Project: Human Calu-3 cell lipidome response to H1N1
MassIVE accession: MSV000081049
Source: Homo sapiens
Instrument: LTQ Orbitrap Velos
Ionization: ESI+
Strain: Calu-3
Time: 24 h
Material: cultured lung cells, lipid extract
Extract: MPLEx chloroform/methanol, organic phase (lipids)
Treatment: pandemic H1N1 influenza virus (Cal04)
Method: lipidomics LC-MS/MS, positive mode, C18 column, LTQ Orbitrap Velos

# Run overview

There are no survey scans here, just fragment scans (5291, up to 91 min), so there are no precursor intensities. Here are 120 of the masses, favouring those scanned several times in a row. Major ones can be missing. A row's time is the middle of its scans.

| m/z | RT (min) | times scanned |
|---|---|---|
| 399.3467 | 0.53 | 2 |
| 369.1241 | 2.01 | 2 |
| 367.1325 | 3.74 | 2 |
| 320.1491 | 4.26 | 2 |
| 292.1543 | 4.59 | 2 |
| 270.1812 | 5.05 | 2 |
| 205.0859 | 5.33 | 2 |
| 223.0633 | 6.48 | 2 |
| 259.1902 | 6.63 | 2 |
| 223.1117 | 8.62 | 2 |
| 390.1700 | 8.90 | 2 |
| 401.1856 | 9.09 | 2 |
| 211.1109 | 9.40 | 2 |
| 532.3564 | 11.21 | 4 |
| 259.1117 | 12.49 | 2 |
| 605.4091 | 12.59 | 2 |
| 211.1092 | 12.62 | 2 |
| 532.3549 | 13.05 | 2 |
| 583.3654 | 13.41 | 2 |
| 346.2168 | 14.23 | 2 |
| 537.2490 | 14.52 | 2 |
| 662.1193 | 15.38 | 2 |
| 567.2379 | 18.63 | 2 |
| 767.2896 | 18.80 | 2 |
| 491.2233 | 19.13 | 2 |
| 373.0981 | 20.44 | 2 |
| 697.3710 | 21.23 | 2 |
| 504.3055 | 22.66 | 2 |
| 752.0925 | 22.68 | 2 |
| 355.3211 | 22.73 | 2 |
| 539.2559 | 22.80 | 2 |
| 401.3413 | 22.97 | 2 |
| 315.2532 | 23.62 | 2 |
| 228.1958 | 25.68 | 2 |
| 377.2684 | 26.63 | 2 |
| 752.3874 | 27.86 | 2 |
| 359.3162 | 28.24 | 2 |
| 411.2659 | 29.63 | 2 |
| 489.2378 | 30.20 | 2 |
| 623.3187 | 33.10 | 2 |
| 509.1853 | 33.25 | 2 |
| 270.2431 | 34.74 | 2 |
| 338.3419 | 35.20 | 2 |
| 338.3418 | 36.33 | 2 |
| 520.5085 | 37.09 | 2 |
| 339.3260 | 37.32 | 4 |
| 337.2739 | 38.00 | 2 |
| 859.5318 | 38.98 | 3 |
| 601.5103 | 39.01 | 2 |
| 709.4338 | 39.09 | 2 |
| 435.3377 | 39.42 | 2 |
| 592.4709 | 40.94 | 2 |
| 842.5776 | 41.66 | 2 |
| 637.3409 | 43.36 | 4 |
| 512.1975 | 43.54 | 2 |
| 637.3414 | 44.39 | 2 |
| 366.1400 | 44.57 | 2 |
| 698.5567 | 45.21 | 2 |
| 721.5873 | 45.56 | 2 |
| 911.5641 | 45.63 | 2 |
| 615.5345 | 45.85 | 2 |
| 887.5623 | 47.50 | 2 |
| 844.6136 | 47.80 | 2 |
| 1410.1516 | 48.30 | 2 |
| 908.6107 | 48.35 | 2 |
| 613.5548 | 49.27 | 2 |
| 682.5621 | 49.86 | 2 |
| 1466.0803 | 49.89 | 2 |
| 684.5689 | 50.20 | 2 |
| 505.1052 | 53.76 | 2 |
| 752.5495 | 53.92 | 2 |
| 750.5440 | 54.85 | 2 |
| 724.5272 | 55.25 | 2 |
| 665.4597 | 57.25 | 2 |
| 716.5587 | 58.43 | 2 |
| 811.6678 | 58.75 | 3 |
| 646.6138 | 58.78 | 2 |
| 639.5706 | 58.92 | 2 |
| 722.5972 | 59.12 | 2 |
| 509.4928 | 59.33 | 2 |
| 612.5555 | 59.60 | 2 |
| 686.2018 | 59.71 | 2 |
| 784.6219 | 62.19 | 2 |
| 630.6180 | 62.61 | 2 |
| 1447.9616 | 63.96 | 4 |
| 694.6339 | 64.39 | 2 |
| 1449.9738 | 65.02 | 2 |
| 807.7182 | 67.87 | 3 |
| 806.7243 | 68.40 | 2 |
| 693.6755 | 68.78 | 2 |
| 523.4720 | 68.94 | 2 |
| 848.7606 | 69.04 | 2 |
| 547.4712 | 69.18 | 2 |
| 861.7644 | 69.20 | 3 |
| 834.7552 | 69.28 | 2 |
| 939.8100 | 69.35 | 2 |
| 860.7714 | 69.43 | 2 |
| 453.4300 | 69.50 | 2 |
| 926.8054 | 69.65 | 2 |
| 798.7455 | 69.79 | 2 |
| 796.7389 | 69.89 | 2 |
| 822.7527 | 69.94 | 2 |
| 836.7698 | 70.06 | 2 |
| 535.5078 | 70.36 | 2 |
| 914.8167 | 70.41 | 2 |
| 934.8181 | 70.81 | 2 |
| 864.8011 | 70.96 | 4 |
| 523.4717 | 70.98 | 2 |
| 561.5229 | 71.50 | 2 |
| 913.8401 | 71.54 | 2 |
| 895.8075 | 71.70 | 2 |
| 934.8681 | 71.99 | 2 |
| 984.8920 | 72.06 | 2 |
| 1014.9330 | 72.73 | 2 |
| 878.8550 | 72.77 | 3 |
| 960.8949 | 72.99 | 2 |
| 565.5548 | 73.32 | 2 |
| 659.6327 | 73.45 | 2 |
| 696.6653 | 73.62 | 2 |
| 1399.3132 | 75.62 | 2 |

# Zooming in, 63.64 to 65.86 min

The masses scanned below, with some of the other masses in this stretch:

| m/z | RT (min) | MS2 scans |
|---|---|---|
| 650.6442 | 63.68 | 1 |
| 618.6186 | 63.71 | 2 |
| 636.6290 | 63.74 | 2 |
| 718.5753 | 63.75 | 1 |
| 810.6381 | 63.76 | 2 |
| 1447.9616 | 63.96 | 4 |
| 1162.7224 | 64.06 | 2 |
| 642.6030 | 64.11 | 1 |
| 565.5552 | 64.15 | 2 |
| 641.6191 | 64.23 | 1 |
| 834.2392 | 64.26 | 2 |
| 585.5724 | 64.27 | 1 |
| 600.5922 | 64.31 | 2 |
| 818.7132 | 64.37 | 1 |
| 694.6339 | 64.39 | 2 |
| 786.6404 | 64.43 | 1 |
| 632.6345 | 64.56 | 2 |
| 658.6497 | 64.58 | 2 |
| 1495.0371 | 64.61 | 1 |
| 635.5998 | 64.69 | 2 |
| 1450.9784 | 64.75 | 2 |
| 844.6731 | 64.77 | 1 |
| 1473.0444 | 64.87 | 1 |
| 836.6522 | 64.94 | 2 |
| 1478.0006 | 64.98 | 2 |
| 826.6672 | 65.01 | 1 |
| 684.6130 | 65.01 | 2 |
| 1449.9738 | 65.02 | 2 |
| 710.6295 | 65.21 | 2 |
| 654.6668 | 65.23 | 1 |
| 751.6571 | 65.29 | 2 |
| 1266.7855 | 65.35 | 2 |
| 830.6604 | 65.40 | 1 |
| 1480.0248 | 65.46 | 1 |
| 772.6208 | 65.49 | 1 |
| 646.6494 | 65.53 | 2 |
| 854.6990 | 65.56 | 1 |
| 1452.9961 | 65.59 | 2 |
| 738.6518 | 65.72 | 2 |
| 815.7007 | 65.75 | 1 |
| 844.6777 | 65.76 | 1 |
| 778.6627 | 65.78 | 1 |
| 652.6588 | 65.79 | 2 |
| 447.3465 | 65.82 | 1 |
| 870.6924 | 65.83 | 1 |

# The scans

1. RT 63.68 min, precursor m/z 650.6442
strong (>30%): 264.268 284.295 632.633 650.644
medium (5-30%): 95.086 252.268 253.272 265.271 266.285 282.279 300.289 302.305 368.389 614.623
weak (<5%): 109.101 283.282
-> [M+H]+ of Cer 18:1;O2/24:0, C42H83NO3 (rule-based lipid annotation).
Fragment ions: m/z 95.086 C7H11+; m/z 109.101 C8H13+; m/z 252.268 C17H34N+; m/z 264.268 C18H34N+; m/z 266.285 C18H36N+; m/z 282.279 C18H36NO+; m/z 284.295 C18H38NO+; m/z 300.289 C18H38NO2+; m/z 302.305 C18H40NO2+; m/z 368.389 C24H50NO+; m/z 614.623 C42H80NO+ (2 H2O lost); m/z 632.633 C42H82NO2+ (H2O lost); m/z 650.644 C42H84NO3+ precursor

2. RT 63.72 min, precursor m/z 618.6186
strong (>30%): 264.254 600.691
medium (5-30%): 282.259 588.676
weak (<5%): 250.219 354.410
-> Ion formula C41H80NO2+; adduct and structure open. This scan alone may not settle the call. Much of the strong signal is not assigned to this ion.

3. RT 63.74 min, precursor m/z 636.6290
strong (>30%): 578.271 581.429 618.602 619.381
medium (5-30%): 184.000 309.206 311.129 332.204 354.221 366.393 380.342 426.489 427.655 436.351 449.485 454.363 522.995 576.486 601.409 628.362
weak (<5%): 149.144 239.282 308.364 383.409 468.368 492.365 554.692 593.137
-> Ion formula probably C41H82NO3+. This scan alone may not settle the call.

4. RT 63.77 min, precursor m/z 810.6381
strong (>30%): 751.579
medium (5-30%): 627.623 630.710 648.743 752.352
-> Ion formula probably C47H89NO7P+. This scan alone may not settle the call. Much of the strong signal is not assigned to this ion.

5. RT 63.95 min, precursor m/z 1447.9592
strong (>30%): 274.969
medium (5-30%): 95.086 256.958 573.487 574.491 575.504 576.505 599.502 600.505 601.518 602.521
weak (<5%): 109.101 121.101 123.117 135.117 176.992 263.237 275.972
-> Ion formula probably C79H142NaO17P2+.
Fragment ions: m/z 95.086 C7H11+; m/z 109.101 C8H13+; m/z 256.958 C3H8NaO8P2+; m/z 263.237 C18H31O+; m/z 274.969 C3H10NaO9P2+

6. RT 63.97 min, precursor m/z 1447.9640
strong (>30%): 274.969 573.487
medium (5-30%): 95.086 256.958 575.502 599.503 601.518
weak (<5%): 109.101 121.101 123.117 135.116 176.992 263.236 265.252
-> Ion formula probably C79H142NaO17P2+.
Fragment ions: m/z 95.086 C7H11+; m/z 109.101 C8H13+; m/z 121.101 C9H13+; m/z 256.958 C3H8NaO8P2+; m/z 263.236 C18H31O+; m/z 274.969 C3H10NaO9P2+

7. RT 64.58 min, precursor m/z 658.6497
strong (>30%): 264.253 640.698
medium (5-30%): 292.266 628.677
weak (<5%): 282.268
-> Ion formula C44H84NO2+; adduct and structure open. This scan alone may not settle the call. Much of the strong signal is not assigned to this ion.

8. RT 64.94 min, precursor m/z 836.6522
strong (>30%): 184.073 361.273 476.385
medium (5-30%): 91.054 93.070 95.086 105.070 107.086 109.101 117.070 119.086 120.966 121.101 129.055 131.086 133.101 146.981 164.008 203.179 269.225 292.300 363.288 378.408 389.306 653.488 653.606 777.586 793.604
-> Ion formula C49H91NO7P+; adduct and structure open.
Fragment ions: m/z 91.054 C7H7+; m/z 93.070 C7H9+; m/z 95.086 C7H11+; m/z 105.070 C8H9+; m/z 107.086 C8H11+; m/z 109.101 C8H13+; m/z 117.070 C9H9+; m/z 119.086 C9H11+; m/z 121.101 C9H13+; m/z 129.055 C6H9O3+; m/z 131.086 C10H11+; m/z 133.101 C10H13+; m/z 184.073 C5H15NO4P+; m/z 203.179 C15H23+; m/z 269.225 C20H29+; m/z 292.300 C20H38N+; m/z 361.273 C23H37O3+; m/z 363.288 C23H39O3+; m/z 378.408 C26H52N+; m/z 389.306 C25H41O3+; m/z 476.385 C26H55NO4P+; m/z 653.488 C38H70O6P+

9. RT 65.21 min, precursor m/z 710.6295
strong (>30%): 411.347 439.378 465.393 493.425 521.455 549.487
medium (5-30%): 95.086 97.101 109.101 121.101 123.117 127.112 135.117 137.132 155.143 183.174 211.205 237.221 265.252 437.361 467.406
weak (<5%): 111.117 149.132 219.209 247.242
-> [M+NH4]+ of TG 40:1, C43H80O6 (rule-based lipid annotation).
Fragment ions: m/z 95.086 C7H11+; m/z 97.101 C7H13+; m/z 109.101 C8H13+; m/z 111.117 C8H15+; m/z 121.101 C9H13+; m/z 123.117 C9H15+; m/z 127.112 C8H15O+; m/z 135.117 C10H15+; m/z 137.132 C10H17+; m/z 155.143 C10H19O+; m/z 183.174 C12H23O+; m/z 211.205 C14H27O+; m/z 237.221 C16H29O+; m/z 247.242 C18H31+; m/z 265.252 C18H33O+; m/z 411.347 C25H47O4+; m/z 437.361 C27H49O4+; m/z 439.378 C27H51O4+; m/z 465.393 C29H53O4+; m/z 493.425 C31H57O4+; m/z 521.455 C33H61O4+; m/z 549.487 C35H65O4+

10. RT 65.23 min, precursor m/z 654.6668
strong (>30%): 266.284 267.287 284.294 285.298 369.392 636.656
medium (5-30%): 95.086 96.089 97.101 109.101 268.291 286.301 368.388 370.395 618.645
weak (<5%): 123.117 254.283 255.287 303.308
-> Neutral losses: H2O to 636.656, 2 H2O to 618.645. By mass alone: 109.101 C8H13+, 97.101 C7H13+, 95.086 C7H11+.

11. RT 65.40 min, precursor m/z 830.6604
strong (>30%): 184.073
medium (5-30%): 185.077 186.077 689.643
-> Ion formula C47H93NO8P+; adduct and structure open.
Fragment ions: m/z 184.073 C5H15NO4P+; m/z 689.643 C45H85O4+

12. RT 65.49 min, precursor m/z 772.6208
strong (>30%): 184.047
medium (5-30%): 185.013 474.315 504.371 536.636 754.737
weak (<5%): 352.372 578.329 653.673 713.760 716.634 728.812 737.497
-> Ion formula probably C44H87NO7P+.

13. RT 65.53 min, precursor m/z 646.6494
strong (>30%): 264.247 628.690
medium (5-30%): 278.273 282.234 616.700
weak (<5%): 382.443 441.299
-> Ion formula C43H84NO2+; adduct and structure open. This scan alone may not settle the call. Much of the strong signal is not assigned to this ion.

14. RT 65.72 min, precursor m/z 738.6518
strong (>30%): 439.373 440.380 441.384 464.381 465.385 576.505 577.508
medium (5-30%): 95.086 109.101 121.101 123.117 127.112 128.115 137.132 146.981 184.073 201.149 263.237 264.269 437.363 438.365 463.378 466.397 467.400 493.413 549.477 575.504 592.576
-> By mass alone: 137.132 C10H17+, 127.112 C8H15O+, 123.117 C9H15+, 121.101 C9H13+, 109.101 C8H13+, 95.086 C7H11+.

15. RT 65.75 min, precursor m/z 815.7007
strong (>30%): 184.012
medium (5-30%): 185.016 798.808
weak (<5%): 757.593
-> Ion formula probably C47H96N2O6P+. This scan alone may not settle the call.

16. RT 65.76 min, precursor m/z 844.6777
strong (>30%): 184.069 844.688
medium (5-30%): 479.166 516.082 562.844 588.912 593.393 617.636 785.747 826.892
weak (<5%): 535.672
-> Ion formula probably C48H95NO8P+.

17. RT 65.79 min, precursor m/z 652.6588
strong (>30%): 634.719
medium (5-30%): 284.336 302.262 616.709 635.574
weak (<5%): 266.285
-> Ion formula C42H86NO3+; adduct and structure open. This scan alone may not settle the call. Much of the strong signal is not assigned to this ion.

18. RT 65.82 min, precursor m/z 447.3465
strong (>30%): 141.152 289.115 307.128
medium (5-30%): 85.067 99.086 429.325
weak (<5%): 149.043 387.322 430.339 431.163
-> Ion formula probably C28H47O4+. This scan alone may not settle the call. Much of the strong signal is not assigned to this ion.

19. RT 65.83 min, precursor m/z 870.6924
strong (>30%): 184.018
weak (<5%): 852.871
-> Ion formula probably C50H97NO8P+. This scan alone may not settle the call. Much of the strong signal is not assigned to this ion.

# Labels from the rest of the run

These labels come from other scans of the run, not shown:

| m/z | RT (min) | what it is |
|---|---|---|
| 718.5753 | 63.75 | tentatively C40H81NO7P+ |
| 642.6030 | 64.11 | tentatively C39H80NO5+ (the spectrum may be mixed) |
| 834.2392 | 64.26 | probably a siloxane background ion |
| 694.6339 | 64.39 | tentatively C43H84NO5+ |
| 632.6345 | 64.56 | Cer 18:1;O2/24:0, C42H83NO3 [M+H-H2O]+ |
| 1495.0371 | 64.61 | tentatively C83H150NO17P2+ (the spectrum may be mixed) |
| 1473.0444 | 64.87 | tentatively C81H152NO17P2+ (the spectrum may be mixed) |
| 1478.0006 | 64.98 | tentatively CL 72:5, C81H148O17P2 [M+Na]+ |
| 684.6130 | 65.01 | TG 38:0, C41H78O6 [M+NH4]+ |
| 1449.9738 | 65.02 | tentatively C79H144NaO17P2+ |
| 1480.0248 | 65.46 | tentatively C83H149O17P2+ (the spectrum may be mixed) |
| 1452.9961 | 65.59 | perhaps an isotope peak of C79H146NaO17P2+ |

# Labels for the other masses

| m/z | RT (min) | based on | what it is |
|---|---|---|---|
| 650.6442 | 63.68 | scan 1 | Cer 18:1;O2/24:0, C42H83NO3 [M+H]+ |
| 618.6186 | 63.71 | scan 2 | probably C41H80NO2+ (the spectrum may be mixed) |
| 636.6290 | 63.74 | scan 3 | tentatively C41H82NO3+ |
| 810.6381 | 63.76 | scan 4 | tentatively C47H89NO7P+ (the spectrum may be mixed) |
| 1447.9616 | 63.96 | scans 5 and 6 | tentatively C79H142NaO17P2+ |
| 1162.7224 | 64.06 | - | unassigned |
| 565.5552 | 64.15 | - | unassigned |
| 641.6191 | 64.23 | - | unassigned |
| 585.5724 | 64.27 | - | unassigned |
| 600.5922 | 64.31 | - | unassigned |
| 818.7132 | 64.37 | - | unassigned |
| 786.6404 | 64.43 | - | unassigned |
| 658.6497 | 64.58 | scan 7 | probably C44H84NO2+ (the spectrum may be mixed) |
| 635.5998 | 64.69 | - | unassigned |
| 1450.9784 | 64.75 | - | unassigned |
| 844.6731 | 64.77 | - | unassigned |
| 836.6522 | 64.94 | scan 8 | C49H91NO7P+ |
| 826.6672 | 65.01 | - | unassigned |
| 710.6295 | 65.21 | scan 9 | TG 40:1, C43H80O6 [M+NH4]+ |
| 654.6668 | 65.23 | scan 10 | unassigned |
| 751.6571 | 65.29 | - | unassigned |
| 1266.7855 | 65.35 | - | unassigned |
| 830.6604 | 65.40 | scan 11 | C47H93NO8P+ |
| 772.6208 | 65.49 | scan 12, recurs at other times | tentatively C44H87NO7P+ (perhaps background, or a peak's tail) |
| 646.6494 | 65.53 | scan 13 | probably C43H84NO2+ (the spectrum may be mixed) |
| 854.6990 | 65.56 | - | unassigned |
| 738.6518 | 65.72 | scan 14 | unassigned |
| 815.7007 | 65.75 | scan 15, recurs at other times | tentatively C47H96N2O6P+ (perhaps background, or a peak's tail) |
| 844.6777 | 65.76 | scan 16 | tentatively C48H95NO8P+ |
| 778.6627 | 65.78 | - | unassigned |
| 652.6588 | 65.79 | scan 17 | probably C42H86NO3+ (the spectrum may be mixed) |
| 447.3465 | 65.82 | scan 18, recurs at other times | tentatively C28H47O4+ (the spectrum may be mixed) (perhaps background, or a peak's tail) |
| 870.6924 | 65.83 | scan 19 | tentatively C50H97NO8P+ (the spectrum may be mixed) |